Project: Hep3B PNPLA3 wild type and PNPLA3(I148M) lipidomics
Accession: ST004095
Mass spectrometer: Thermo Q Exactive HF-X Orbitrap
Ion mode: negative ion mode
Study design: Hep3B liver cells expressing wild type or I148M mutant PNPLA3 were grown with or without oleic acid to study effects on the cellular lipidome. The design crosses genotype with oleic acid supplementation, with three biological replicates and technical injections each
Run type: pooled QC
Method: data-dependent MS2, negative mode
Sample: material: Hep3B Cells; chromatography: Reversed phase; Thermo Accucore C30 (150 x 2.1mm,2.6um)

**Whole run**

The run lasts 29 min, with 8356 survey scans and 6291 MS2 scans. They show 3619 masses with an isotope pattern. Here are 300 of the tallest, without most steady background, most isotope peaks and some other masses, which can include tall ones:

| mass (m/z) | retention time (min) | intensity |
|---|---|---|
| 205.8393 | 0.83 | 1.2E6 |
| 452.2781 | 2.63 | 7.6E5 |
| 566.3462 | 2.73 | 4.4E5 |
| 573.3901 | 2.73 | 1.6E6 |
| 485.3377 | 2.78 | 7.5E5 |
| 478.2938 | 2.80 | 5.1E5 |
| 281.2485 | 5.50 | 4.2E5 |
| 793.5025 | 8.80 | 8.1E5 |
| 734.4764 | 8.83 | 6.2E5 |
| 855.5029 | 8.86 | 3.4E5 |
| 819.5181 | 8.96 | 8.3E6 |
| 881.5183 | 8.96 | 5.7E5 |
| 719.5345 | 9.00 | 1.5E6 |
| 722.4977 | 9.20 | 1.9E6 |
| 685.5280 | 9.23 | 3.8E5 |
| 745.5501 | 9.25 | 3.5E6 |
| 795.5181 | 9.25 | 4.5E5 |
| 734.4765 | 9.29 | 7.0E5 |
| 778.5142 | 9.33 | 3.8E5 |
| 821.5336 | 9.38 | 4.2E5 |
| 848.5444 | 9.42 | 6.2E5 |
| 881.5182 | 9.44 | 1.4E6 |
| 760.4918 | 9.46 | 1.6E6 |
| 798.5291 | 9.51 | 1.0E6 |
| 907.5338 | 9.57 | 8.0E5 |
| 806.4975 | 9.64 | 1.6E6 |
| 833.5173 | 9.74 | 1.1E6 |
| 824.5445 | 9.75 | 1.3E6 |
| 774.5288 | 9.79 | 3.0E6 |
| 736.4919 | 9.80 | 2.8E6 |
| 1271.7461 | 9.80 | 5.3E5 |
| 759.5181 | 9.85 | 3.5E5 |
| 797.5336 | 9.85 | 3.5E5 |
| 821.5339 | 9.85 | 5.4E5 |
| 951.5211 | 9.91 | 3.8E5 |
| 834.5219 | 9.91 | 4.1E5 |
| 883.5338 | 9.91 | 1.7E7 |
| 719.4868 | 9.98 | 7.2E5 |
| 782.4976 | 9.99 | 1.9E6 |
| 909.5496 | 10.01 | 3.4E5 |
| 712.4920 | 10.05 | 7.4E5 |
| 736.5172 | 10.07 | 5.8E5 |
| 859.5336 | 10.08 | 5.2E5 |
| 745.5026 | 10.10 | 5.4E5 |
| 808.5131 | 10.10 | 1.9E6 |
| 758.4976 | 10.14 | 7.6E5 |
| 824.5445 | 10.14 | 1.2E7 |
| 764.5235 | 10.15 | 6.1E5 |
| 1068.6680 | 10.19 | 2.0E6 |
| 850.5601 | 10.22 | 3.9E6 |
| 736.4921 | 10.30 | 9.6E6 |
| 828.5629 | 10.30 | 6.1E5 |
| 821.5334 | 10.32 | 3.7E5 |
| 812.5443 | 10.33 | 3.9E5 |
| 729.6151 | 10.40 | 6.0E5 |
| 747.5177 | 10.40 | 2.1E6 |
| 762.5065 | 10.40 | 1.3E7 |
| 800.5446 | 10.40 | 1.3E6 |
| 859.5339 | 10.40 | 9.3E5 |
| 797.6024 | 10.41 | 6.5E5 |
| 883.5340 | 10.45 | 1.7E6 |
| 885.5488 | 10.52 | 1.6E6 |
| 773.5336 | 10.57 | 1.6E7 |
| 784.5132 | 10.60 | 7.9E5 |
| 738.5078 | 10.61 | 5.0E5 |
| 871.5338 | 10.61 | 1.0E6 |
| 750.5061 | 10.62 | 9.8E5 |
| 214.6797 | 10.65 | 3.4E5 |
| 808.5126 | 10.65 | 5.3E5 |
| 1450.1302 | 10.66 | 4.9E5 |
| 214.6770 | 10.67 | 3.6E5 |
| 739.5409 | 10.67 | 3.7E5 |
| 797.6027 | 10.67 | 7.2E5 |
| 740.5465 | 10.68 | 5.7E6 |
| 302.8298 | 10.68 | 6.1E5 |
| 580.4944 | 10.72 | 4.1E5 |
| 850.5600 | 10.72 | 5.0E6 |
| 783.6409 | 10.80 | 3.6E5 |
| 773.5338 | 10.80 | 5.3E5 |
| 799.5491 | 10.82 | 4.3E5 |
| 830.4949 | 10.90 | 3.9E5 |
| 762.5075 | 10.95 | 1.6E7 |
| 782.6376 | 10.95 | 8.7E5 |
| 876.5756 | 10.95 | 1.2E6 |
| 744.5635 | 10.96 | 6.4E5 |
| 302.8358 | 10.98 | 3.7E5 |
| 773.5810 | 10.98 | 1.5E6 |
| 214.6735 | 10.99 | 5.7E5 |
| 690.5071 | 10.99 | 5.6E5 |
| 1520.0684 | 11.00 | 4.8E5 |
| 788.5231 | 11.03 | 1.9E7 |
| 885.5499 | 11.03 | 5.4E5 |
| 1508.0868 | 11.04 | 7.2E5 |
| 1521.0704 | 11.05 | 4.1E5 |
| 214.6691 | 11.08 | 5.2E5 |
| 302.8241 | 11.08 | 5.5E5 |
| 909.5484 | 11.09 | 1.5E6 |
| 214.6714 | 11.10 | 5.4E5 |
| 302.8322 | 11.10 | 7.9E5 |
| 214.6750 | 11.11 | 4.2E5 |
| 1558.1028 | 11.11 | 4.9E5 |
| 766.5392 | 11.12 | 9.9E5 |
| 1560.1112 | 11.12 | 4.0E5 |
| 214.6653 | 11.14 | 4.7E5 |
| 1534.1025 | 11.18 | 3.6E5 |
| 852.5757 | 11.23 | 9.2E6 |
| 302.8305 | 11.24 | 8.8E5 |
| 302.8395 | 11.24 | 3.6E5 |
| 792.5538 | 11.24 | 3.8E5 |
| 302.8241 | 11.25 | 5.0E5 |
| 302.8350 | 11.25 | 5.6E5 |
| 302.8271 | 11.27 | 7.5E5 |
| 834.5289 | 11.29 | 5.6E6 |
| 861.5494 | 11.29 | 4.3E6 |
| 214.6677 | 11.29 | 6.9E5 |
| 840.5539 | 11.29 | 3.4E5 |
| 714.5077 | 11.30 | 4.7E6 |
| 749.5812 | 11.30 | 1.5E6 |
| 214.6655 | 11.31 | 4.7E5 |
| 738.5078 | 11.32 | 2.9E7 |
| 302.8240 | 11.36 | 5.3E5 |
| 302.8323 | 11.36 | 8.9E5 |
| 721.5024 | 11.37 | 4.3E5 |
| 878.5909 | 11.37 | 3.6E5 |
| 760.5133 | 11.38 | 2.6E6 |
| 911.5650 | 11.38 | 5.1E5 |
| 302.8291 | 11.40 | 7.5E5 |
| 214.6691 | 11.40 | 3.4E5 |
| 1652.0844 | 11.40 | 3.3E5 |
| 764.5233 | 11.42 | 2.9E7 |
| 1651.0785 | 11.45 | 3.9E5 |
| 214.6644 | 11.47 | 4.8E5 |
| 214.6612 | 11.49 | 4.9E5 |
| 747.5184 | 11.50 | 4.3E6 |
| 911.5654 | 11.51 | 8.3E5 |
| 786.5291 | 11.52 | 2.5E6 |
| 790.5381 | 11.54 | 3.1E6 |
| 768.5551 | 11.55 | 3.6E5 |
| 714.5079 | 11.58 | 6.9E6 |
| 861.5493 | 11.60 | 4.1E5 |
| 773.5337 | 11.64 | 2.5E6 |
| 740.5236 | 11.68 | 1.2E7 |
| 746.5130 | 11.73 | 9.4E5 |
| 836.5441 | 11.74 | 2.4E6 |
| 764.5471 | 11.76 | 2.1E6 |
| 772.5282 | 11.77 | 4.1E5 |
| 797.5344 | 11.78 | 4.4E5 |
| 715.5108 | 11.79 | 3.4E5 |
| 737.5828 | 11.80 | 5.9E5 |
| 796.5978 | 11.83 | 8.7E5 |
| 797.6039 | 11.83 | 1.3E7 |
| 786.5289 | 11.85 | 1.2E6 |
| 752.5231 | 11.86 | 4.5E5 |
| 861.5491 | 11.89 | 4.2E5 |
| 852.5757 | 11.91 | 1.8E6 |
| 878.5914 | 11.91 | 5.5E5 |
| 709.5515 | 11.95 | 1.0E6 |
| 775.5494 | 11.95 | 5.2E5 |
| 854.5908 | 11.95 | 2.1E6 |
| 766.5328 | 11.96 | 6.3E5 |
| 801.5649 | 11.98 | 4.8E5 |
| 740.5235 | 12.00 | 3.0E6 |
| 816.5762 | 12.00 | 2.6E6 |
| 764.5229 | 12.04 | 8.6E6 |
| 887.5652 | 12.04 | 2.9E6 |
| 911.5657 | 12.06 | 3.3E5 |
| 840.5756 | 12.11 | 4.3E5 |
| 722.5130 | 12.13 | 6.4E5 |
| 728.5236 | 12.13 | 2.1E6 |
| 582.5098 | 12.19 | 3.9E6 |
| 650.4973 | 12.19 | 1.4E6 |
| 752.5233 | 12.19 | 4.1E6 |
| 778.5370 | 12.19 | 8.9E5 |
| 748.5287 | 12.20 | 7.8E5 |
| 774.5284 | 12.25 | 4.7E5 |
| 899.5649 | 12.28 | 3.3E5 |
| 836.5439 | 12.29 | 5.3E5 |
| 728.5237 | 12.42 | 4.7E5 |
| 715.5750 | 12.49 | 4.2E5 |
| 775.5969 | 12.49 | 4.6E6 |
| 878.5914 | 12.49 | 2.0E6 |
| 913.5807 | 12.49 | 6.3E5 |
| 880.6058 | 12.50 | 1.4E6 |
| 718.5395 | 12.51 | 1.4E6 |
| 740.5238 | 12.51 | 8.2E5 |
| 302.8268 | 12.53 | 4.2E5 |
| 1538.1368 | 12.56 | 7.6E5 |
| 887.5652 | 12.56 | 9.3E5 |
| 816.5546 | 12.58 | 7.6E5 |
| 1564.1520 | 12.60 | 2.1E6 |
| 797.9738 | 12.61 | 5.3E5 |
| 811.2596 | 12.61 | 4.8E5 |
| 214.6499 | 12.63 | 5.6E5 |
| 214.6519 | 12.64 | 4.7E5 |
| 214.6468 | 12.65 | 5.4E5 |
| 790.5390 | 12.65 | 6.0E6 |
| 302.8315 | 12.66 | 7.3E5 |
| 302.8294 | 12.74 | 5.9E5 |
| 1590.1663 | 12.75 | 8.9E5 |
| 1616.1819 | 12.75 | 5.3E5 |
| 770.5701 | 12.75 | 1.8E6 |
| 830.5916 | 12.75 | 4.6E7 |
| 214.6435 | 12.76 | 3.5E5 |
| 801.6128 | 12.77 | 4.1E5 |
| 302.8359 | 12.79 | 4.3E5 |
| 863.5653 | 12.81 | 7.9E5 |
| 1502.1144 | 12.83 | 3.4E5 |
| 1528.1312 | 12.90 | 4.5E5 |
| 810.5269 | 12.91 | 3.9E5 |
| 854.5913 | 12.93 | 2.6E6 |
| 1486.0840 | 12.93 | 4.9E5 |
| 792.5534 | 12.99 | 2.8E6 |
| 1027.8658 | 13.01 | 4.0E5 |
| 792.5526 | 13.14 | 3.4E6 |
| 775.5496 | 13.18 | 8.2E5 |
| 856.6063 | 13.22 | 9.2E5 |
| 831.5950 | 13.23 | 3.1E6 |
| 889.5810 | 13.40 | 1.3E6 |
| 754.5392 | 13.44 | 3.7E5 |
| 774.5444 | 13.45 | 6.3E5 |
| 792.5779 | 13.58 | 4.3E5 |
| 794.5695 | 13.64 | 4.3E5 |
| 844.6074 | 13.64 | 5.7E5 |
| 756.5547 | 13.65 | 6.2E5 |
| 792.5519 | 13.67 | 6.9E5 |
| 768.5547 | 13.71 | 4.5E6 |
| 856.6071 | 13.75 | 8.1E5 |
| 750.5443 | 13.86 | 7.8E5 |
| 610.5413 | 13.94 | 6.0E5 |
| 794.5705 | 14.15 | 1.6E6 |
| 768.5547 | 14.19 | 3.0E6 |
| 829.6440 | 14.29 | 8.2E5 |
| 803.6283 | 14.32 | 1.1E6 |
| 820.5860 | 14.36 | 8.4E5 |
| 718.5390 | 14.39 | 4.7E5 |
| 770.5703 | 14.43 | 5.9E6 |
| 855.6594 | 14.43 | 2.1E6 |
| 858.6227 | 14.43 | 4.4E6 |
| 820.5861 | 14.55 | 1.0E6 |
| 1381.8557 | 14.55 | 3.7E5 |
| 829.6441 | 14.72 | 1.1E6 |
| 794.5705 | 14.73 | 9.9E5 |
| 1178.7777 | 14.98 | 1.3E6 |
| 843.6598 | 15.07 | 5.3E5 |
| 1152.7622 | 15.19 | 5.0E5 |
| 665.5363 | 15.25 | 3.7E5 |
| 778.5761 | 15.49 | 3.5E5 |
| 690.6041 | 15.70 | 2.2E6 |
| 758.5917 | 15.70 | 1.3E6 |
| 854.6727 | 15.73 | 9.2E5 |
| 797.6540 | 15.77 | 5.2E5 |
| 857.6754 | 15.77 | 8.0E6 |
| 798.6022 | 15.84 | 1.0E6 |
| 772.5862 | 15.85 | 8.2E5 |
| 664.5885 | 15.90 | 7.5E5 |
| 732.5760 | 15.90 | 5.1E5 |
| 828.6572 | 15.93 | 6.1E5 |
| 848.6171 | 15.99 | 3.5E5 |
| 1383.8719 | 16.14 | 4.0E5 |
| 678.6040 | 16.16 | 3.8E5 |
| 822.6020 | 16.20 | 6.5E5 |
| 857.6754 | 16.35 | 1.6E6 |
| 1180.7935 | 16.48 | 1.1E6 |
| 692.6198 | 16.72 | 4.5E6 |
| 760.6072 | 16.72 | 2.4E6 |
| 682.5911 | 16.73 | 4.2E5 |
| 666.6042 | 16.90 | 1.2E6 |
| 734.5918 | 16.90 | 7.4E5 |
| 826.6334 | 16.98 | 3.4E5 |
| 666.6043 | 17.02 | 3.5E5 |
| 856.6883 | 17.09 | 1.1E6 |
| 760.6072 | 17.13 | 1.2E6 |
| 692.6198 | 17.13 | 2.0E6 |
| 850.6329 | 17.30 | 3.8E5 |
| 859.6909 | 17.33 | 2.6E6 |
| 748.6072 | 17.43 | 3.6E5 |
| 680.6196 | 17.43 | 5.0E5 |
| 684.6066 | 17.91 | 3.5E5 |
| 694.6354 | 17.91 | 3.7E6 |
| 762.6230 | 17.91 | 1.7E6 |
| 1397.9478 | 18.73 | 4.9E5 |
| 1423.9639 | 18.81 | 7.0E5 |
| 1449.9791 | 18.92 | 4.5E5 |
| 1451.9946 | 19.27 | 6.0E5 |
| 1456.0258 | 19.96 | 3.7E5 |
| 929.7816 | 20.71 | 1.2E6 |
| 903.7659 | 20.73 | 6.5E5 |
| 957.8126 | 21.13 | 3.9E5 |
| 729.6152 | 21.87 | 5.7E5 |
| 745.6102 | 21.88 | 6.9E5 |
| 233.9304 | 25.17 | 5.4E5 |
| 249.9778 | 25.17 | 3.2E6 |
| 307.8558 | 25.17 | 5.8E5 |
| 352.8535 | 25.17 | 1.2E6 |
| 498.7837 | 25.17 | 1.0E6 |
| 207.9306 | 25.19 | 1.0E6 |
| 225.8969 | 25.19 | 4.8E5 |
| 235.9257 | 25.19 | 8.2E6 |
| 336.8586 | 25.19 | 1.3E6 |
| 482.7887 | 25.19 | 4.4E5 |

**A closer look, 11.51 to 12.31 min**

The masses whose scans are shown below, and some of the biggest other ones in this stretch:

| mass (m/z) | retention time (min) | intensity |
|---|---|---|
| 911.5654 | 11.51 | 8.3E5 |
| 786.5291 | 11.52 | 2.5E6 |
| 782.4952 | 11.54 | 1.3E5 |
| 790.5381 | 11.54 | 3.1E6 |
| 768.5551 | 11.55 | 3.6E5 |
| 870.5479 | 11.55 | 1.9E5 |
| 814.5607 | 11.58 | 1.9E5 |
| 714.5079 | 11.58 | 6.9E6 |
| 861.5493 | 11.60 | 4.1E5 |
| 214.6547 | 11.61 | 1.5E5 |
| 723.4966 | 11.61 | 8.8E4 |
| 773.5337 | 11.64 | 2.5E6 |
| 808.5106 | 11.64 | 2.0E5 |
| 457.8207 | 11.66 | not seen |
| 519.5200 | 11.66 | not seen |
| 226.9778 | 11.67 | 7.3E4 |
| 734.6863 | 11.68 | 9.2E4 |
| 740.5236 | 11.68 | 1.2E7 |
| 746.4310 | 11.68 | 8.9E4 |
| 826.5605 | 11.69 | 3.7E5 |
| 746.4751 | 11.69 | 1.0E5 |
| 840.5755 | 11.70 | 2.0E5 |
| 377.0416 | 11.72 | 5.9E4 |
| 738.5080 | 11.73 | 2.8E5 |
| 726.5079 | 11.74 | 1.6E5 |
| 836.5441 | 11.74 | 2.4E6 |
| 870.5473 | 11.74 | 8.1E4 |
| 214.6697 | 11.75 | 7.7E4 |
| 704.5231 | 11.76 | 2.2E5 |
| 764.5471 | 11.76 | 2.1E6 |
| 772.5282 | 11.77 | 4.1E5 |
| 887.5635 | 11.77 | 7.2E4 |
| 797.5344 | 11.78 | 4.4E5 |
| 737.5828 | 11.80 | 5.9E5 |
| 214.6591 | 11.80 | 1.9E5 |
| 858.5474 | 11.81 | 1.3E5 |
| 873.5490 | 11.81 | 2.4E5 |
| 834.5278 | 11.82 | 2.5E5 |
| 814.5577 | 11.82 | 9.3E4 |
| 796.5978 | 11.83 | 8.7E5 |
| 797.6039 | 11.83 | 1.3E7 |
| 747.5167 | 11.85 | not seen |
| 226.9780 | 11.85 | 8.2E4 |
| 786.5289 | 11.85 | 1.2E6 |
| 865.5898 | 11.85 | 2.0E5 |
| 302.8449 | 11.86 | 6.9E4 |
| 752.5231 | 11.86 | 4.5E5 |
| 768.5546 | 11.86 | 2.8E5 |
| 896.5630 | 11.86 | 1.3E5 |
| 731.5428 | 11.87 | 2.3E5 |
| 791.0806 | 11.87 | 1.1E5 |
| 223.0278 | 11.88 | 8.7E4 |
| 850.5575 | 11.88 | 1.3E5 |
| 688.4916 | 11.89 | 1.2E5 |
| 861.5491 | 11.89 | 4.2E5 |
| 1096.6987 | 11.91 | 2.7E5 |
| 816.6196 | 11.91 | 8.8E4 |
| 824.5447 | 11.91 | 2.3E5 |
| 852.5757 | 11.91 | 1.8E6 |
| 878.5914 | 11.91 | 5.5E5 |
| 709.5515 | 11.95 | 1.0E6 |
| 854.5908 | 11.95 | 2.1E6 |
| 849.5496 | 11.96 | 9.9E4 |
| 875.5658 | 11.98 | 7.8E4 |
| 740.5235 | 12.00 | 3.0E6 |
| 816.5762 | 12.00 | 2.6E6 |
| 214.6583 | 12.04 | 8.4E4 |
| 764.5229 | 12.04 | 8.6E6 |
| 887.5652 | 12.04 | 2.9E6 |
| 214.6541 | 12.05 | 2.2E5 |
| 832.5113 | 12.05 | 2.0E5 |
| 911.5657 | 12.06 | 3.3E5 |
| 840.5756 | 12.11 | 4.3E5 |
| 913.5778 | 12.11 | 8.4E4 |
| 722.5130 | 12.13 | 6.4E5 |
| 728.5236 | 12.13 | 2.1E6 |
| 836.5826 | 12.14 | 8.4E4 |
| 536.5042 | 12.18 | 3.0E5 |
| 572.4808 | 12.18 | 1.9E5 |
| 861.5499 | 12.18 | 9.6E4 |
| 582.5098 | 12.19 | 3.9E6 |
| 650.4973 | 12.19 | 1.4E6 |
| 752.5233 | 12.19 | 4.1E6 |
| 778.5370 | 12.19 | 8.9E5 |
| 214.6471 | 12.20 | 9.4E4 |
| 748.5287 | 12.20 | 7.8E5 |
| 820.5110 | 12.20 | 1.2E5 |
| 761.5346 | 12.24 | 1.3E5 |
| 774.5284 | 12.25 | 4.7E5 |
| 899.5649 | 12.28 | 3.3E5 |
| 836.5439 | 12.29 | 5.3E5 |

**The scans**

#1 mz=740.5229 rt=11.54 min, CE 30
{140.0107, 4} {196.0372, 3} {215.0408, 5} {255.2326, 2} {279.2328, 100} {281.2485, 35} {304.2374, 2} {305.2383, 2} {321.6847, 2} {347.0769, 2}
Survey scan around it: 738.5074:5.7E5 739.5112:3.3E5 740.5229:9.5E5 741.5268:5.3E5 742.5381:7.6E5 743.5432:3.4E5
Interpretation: Level 3: PE 18:1_18:2 | C41H76NO8P | [M-H]-.
Annotated peaks: m/z 281.2485 C18H33O2- | m/z 279.2328 C18H31O2- | m/z 140.0107 C2H7NO4P-

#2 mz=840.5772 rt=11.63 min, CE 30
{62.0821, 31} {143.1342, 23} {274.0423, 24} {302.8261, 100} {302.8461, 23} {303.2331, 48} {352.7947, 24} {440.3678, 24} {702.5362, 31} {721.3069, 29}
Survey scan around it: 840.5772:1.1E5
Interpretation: Best ion formula, uncertain: C46H83NO10P-. This scan alone may not settle the call. Much of the strong signal is not assigned to this ion.

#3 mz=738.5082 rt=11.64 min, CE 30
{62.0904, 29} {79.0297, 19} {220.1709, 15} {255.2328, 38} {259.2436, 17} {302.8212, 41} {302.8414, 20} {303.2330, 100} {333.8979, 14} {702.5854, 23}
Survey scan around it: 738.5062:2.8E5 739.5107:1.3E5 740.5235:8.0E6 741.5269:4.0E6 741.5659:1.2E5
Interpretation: Lipid PE 36:4 (C41H74NO8P, [M-H]-); chains and positions are not fixed. Much of the strong signal is not assigned to this ion.

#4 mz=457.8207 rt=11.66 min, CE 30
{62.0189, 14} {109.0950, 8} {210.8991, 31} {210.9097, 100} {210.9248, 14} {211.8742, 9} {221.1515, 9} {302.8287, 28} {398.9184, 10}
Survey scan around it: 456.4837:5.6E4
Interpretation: Likely inorganic or metal-containing ion.

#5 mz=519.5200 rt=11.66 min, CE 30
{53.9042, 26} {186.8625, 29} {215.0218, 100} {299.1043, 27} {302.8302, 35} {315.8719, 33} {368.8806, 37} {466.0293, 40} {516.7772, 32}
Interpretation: Likely inorganic or metal-containing ion.

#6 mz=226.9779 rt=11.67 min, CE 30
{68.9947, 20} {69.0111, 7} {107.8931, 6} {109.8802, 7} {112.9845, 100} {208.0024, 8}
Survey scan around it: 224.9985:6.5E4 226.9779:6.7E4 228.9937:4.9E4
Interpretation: Likely inorganic or metal-containing ion.

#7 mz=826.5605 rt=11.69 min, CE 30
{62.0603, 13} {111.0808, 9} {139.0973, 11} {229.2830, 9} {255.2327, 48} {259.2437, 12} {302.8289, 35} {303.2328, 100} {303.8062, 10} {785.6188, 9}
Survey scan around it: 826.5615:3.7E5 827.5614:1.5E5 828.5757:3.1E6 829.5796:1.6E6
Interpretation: Likely the lipid PC 36:4 (C44H80NO8P, [M+HCOO]-).
Annotated peaks: m/z 303.2328 C20H31O2- | m/z 259.2437 C19H31- | m/z 255.2327 C16H31O2- | m/z 111.0808 C7H11O- | m/z 62.0603 C2H8NO-

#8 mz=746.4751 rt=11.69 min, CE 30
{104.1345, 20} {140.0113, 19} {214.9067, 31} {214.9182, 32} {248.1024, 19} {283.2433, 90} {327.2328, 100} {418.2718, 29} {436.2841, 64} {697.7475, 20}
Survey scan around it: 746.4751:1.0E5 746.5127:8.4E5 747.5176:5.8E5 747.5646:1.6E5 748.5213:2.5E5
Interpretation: Tentative formulas, best first: C44H64N3O7-, score 0.10. The spectrum may be mixed.

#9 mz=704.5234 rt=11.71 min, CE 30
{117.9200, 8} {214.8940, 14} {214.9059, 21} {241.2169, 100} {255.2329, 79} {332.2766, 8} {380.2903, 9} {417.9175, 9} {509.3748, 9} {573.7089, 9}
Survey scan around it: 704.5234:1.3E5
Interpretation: A weak lead: PE 33:0, C38H76NO8P, [M-H]-.
Annotated peaks: m/z 255.2329 C16H31O2- | m/z 241.2169 C15H29O2-

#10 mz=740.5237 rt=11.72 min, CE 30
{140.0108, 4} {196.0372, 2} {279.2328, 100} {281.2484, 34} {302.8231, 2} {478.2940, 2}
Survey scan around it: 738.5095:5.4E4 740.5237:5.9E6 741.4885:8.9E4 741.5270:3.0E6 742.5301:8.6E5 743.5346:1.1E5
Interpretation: Fragments are those of a phosphatidylethanolamine. Mass fits PE 18:1_18:2, C41H76NO8P, as [M-H]-.
Annotated peaks: m/z 281.2484 C18H33O2- | m/z 279.2328 C18H31O2- | m/z 140.0108 C2H7NO4P-

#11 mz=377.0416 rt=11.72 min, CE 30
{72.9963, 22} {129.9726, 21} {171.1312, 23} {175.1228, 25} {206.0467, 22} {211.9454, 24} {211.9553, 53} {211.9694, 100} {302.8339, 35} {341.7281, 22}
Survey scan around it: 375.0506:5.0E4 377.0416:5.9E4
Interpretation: Likely inorganic or metal-containing ion.

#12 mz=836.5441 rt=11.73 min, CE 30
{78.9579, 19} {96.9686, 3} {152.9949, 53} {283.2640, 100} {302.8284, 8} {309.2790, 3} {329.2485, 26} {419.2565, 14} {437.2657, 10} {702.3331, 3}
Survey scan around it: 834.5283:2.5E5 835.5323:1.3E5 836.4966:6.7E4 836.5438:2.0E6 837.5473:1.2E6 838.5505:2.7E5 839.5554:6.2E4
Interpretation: A weak lead: PS 40:5, C46H80NO10P, [M-H]-.
Annotated peaks: m/z 437.2657 C21H42O7P- | m/z 419.2565 C21H40O6P- | m/z 329.2485 C22H33O2- | m/z 283.2640 C18H35O2- | m/z 152.9949 C3H6O5P-

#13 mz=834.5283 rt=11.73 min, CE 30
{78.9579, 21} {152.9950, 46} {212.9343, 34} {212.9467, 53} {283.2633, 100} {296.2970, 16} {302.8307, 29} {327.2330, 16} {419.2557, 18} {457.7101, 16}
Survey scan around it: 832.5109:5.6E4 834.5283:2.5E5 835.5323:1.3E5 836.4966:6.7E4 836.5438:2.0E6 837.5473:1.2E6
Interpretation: Ion C46H77NO10P-, likely [M-H]- of C46H78NO10P; structure open. Class: Glycerophospholipids.
Annotated peaks: m/z 419.2557 C21H40O6P- | m/z 327.2330 C22H31O2- | m/z 283.2633 C18H35O2- | m/z 152.9950 C3H6O5P-

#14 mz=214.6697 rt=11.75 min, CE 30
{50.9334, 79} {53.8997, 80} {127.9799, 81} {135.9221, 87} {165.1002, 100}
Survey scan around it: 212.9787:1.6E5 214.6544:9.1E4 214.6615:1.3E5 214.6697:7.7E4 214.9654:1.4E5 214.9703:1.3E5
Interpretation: Likely inorganic or metal-containing ion. The spectrum may be mixed.

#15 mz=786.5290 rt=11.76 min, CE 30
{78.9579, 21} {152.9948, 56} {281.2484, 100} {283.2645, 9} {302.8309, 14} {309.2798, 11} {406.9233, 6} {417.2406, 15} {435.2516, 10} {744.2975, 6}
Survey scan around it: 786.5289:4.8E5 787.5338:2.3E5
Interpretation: The ion is C42H77NO10P-.
Annotated peaks: m/z 435.2516 C21H40O7P- | m/z 417.2406 C21H38O6P- | m/z 309.2798 C20H37O2- | m/z 283.2645 C18H35O2- | m/z 281.2484 C18H33O2- | m/z 152.9948 C3H6O5P-

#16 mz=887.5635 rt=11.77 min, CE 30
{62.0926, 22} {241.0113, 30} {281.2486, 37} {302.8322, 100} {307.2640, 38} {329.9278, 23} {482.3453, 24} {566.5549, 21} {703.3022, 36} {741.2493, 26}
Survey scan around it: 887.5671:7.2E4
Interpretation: The fragments point to phosphatidylinositol: PI 18:1_20:2, C47H85O13P, [M-H]-.
Annotated peaks: m/z 307.2640 C20H35O2- | m/z 281.2486 C18H33O2- | m/z 241.0113 C6H10O8P-

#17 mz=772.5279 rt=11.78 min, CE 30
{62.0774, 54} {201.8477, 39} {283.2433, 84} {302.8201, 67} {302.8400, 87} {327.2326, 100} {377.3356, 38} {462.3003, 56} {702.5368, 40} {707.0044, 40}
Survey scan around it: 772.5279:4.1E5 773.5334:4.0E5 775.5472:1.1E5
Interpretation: Lipid PE O-40:8 (C45H76NO7P, [M-H]-); chains and positions are not fixed.

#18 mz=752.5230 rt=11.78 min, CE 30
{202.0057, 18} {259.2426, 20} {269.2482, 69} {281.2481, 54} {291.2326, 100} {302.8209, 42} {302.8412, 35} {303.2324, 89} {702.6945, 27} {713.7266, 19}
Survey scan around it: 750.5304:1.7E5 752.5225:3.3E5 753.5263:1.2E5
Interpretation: Ion C42H75NO8P-, likely [M-H]- of C42H76NO8P; structure open.
Annotated peaks: m/z 303.2324 C20H31O2- | m/z 291.2326 C19H31O2- | m/z 281.2481 C18H33O2- | m/z 269.2482 C17H33O2- | m/z 259.2426 C19H31-

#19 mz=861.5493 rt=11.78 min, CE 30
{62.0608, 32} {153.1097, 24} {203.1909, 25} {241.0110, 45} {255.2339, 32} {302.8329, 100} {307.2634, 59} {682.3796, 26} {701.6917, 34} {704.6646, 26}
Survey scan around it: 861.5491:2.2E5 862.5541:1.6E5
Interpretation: Lipid: PI 16:0_20:2 (C45H83O13P, [M-H]-).
Annotated peaks: m/z 307.2634 C20H35O2- | m/z 241.0110 C6H10O8P-

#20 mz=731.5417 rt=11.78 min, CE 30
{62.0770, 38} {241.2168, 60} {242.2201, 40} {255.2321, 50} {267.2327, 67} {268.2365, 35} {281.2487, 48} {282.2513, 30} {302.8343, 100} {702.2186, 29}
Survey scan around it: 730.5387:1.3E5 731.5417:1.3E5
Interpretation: Best ion formula, uncertain: C40H77NO8P-. The selected precursor is its M+1 isotope peak.

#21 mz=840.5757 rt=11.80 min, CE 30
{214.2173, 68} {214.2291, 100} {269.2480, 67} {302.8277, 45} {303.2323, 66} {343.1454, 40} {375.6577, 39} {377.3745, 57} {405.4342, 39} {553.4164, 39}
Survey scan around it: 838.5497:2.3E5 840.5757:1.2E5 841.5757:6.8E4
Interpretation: Best ion formula, uncertain: C46H83NO10P-.

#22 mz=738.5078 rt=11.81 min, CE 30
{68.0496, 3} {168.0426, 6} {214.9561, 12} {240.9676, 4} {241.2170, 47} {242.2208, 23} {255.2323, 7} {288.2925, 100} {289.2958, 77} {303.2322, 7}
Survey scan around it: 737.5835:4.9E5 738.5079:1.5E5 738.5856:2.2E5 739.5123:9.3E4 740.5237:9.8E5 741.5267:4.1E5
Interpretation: The ion is C41H73NO8P-. The spectrum may be mixed.

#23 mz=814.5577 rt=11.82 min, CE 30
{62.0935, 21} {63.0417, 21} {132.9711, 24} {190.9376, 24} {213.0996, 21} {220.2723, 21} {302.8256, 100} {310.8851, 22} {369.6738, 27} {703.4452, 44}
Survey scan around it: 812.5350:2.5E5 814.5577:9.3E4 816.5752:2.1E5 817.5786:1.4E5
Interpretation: Best ion formula, uncertain: C44H81NO10P-. Another ion of the same compound would help confirm this. Much of the strong signal is not assigned to this ion.

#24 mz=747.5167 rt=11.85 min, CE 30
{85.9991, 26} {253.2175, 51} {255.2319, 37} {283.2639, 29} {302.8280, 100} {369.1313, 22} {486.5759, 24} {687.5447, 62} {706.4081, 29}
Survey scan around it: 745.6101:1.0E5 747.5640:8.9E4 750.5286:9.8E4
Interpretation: Best ion formula, uncertain: C40H76O10P-.

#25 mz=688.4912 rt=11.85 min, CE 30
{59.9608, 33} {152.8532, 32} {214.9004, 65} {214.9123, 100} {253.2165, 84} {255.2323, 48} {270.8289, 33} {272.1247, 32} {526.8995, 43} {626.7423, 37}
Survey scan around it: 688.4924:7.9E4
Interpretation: Best ion formula, uncertain: C37H71NO8P-. Much of the strong signal is not assigned to this ion.

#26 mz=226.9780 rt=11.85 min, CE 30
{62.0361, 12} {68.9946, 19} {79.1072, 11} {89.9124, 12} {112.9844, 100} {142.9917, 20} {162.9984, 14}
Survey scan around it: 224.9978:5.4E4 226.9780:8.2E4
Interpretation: Best ion formula, uncertain: C4HF6O4-.

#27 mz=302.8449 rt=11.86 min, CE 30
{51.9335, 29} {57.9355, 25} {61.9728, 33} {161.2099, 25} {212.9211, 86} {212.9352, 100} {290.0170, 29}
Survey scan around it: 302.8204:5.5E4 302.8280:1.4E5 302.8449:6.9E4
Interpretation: Likely inorganic or metal-containing ion. The spectrum may be mixed.

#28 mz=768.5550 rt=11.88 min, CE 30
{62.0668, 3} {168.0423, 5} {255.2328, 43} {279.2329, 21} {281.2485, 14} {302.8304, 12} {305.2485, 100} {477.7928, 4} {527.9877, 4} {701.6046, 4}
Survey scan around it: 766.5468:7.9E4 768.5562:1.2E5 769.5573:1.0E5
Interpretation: Lipid PE 38:3 (C43H80NO8P, [M-H]-); chains and positions are not fixed.
Annotated peaks: m/z 305.2485 C20H33O2- | m/z 281.2485 C18H33O2- | m/z 279.2329 C18H31O2- | m/z 255.2328 C16H31O2- | m/z 168.0423 C4H11NO4P-

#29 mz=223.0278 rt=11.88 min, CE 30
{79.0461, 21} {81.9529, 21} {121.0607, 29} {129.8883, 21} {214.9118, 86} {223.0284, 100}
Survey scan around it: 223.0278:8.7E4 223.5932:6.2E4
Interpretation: Likely inorganic or metal-containing ion.

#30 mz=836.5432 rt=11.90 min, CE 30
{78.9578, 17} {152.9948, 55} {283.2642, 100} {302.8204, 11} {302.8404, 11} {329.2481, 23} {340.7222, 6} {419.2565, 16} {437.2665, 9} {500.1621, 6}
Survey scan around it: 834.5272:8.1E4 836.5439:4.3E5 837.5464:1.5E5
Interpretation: Best ion formula, uncertain: C46H79NO10P-. This scan alone may not settle the call.
Annotated peaks: m/z 437.2665 C21H42O7P- | m/z 419.2565 C21H40O6P- | m/z 329.2481 C22H33O2- | m/z 283.2642 C18H35O2- | m/z 152.9948 C3H6O5P-

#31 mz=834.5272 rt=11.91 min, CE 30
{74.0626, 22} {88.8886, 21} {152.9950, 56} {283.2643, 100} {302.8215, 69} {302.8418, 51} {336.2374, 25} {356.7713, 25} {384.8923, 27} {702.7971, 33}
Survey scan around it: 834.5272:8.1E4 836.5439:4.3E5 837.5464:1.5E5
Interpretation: Best ion formula, uncertain: C46H77NO10P-. This scan alone may not settle the call. Much of the strong signal is not assigned to this ion.

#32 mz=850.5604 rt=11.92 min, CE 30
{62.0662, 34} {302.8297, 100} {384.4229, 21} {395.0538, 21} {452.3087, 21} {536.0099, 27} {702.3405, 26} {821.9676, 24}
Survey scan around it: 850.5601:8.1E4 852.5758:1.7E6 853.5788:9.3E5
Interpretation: Appears at about the same time as scan 28, and together they fit one molecule, C43H80NO8P, as [M-H]- there and [M-H+CH3COONa]- here. Going by this scan only: Best ion formula, uncertain: C47H81NO10P-. Much of the strong signal is not assigned to this ion.

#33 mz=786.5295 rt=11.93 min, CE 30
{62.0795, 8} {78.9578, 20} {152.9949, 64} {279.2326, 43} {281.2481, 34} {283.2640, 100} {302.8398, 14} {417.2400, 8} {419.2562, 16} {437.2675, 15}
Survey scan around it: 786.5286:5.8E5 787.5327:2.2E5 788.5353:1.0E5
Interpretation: The ion is C42H77NO10P-.
Annotated peaks: m/z 437.2675 C21H42O7P- | m/z 419.2562 C21H40O6P- | m/z 417.2400 C21H38O6P- | m/z 283.2640 C18H35O2- | m/z 281.2481 C18H33O2- | m/z 279.2326 C18H31O2- | m/z 152.9949 C3H6O5P-

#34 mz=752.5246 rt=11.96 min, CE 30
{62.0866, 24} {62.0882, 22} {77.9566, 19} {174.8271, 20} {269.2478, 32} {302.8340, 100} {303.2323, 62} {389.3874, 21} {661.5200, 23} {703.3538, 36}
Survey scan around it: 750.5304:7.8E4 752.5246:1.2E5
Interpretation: Best ion formula, uncertain: C42H75NO8P-. This scan alone may not settle the call. Much of the strong signal is not assigned to this ion.

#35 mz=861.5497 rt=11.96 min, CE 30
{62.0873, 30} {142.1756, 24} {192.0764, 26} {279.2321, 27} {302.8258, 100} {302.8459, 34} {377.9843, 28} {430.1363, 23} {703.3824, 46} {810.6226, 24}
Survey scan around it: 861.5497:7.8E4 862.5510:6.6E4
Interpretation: Best ion formula, uncertain: C45H82O13P-. Much of the strong signal is not assigned to this ion.

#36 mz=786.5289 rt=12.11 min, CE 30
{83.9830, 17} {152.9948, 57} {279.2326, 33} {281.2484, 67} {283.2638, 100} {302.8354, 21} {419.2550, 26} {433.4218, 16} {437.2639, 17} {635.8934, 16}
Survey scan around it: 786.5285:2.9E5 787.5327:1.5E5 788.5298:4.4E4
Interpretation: Best ion formula, uncertain: C42H77NO10P-. Class: Glycerophospholipids. This scan alone may not settle the call.
Annotated peaks: m/z 283.2638 C18H35O2- | m/z 281.2484 C18H33O2- | m/z 279.2326 C18H31O2- | m/z 152.9948 C3H6O5P-

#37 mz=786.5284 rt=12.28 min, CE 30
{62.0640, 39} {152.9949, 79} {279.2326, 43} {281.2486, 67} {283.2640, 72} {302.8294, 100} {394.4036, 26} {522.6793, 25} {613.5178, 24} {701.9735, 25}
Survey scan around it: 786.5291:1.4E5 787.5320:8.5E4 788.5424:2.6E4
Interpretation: Best ion formula, uncertain: C42H77NO10P-.

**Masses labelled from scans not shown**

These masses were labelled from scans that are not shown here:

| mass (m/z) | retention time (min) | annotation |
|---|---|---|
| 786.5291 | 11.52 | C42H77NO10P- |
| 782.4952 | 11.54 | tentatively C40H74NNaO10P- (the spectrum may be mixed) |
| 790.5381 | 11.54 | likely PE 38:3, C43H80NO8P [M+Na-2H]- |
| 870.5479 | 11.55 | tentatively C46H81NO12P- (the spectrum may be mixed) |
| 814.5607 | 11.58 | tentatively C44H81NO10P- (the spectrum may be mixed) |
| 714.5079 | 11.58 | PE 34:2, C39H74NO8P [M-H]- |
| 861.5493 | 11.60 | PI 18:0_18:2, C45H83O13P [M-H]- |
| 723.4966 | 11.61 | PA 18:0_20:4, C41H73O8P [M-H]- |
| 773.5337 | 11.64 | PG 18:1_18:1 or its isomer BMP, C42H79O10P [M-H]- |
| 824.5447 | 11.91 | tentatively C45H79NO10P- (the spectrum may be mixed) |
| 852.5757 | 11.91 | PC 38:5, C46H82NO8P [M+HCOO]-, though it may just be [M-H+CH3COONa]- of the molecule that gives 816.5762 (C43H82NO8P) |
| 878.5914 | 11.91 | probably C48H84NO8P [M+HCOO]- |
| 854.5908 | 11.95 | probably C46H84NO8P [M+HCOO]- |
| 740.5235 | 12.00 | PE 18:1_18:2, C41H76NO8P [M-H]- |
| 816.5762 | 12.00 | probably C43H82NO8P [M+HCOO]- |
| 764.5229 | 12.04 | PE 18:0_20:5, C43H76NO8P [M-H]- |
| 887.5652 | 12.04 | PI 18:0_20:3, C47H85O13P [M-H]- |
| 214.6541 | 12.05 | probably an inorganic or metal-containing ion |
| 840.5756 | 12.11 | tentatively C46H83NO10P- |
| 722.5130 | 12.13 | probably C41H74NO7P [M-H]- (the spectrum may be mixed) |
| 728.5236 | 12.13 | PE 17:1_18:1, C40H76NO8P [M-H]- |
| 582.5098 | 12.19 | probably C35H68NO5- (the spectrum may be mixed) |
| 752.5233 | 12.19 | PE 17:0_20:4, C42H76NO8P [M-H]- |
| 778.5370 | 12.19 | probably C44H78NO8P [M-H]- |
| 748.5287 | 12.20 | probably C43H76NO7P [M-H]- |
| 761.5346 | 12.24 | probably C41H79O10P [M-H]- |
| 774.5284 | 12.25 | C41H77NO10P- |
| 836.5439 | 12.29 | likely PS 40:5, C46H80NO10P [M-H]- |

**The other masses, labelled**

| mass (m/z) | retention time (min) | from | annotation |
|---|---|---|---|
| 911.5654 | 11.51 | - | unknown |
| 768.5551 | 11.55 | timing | probably [M-H]- of the molecule that gives 790.5381 (likely PE 38:3) |
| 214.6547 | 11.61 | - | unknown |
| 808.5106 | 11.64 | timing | probably [M-H+HCOONa]- of the molecule that gives 740.5236 (PE 18:1_18:2) |
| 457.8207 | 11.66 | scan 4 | probably an inorganic or metal-containing ion (not in the survey scan, so doubtful) |
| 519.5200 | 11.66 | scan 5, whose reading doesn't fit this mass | unknown |
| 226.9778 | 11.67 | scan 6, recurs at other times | probably an inorganic or metal-containing ion (perhaps background, or a peak's tail) |
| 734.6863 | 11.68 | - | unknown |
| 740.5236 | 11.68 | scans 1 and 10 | PE 18:1_18:2, C41H76NO8P [M-H]- |
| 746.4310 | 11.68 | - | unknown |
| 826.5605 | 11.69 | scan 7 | likely PC 36:4, C44H80NO8P [M+HCOO]- |
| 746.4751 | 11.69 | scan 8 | unknown |
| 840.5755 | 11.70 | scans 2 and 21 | tentatively C46H83NO10P- (the spectrum may be mixed) |
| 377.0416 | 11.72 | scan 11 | probably an inorganic or metal-containing ion |
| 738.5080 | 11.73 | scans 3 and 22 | likely PE 36:4, C41H74NO8P [M-H]- (the spectrum may be mixed) |
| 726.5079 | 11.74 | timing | probably [M+Na-2H]- of the molecule that gives 704.5231 (tentatively PE 33:0) |
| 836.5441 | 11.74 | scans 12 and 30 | tentatively PS 40:5, C46H80NO10P [M-H]- |
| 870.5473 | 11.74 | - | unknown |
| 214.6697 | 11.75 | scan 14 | probably an inorganic or metal-containing ion |
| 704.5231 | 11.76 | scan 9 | tentatively PE 33:0, C38H76NO8P [M-H]- |
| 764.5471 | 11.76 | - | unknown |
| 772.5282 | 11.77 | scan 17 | likely PE O-40:8, C45H76NO7P [M-H]- |
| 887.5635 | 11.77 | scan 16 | PI 18:1_20:2, C47H85O13P [M-H]- |
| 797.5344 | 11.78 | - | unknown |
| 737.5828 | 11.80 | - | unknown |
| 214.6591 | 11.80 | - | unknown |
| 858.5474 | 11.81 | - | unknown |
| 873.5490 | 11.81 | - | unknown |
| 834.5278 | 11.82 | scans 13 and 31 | probably C46H78NO10P [M-H]- |
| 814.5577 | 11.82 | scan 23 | tentatively C44H81NO10P- (the spectrum may be mixed) |
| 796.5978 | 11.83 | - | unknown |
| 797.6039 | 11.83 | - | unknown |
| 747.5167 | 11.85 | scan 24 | tentatively C40H76O10P- (not in the survey scan, so doubtful) |
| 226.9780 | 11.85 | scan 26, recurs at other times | tentatively C4HF6O4- (perhaps background, or a peak's tail) |
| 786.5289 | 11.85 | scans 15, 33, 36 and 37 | C42H77NO10P- |
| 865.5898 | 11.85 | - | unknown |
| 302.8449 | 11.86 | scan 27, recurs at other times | probably an inorganic or metal-containing ion (perhaps background, or a peak's tail) |
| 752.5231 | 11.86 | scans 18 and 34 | probably C42H76NO8P [M-H]- |
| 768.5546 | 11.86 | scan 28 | PE 38:3, C43H80NO8P [M-H]- |
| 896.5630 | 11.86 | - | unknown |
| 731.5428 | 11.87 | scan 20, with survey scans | probably an isotope peak of 730.5390 |
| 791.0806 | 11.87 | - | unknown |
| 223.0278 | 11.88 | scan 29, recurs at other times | probably an inorganic or metal-containing ion (perhaps background, or a peak's tail) |
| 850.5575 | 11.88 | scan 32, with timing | tentatively C47H81NO10P- (the spectrum may be mixed), though it may just be [M-H+CH3COONa]- of the molecule that gives 768.5546 (PE 38:3) |
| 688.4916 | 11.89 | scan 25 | tentatively C37H71NO8P- (the spectrum may be mixed) |
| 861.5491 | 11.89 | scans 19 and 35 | PI 16:0_20:2, C45H83O13P [M-H]- |
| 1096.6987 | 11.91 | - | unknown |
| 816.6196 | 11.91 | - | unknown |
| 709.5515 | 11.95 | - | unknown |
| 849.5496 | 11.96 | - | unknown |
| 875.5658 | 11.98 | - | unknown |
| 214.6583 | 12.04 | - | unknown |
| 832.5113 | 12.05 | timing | probably [M-H+HCOONa]- of the molecule that gives 764.5229 (PE 18:0_20:5) |
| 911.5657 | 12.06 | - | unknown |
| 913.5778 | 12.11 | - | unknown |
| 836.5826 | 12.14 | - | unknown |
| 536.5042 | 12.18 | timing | probably [M-H]- of the molecule that gives 582.5098 (C34H67NO3) |
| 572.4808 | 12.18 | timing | probably [M+Cl]- of the molecule that gives 582.5098 (C34H67NO3) |
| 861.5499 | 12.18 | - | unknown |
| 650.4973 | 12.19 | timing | probably [M+HCOO+HCOONa]- of the molecule that gives 582.5098 (C34H67NO3) |
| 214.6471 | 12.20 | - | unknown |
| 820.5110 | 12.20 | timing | probably [M-H+HCOONa]- of the molecule that gives 752.5233 (PE 17:0_20:4) |
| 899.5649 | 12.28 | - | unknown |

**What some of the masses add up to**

- At 11.54 min, 2 masses probably come from one molecule, likely PE 38:3 (C43H80NO8P): 790.5381 [M+Na-2H]- and 768.5551 [M-H]-.
- At 11.68 min, 2 masses probably come from one molecule, PE 18:1_18:2 (C41H76NO8P): 740.5236 [M-H]- and 808.5106 [M-H+HCOONa]-.
- At 11.76 min, 2 masses probably come from one molecule, tentatively PE 33:0 (C38H76NO8P): 704.5231 [M-H]- and 726.5079 [M+Na-2H]-.
- At 12.04 min, 2 masses probably come from one molecule, PE 18:0_20:5 (C43H76NO8P): 764.5229 [M-H]- and 832.5113 [M-H+HCOONa]-.
- At 12.19 min, 2 masses probably come from one molecule, PE 17:0_20:4 (C42H76NO8P): 752.5233 [M-H]- and 820.5110 [M-H+HCOONa]-.
- At 12.19 min, 4 masses probably come from one molecule, C34H67NO3: 582.5098 [M+HCOO]-, 536.5042 [M-H]-, 572.4808 [M+Cl]- and 650.4973 [M+HCOO+HCOONa]-.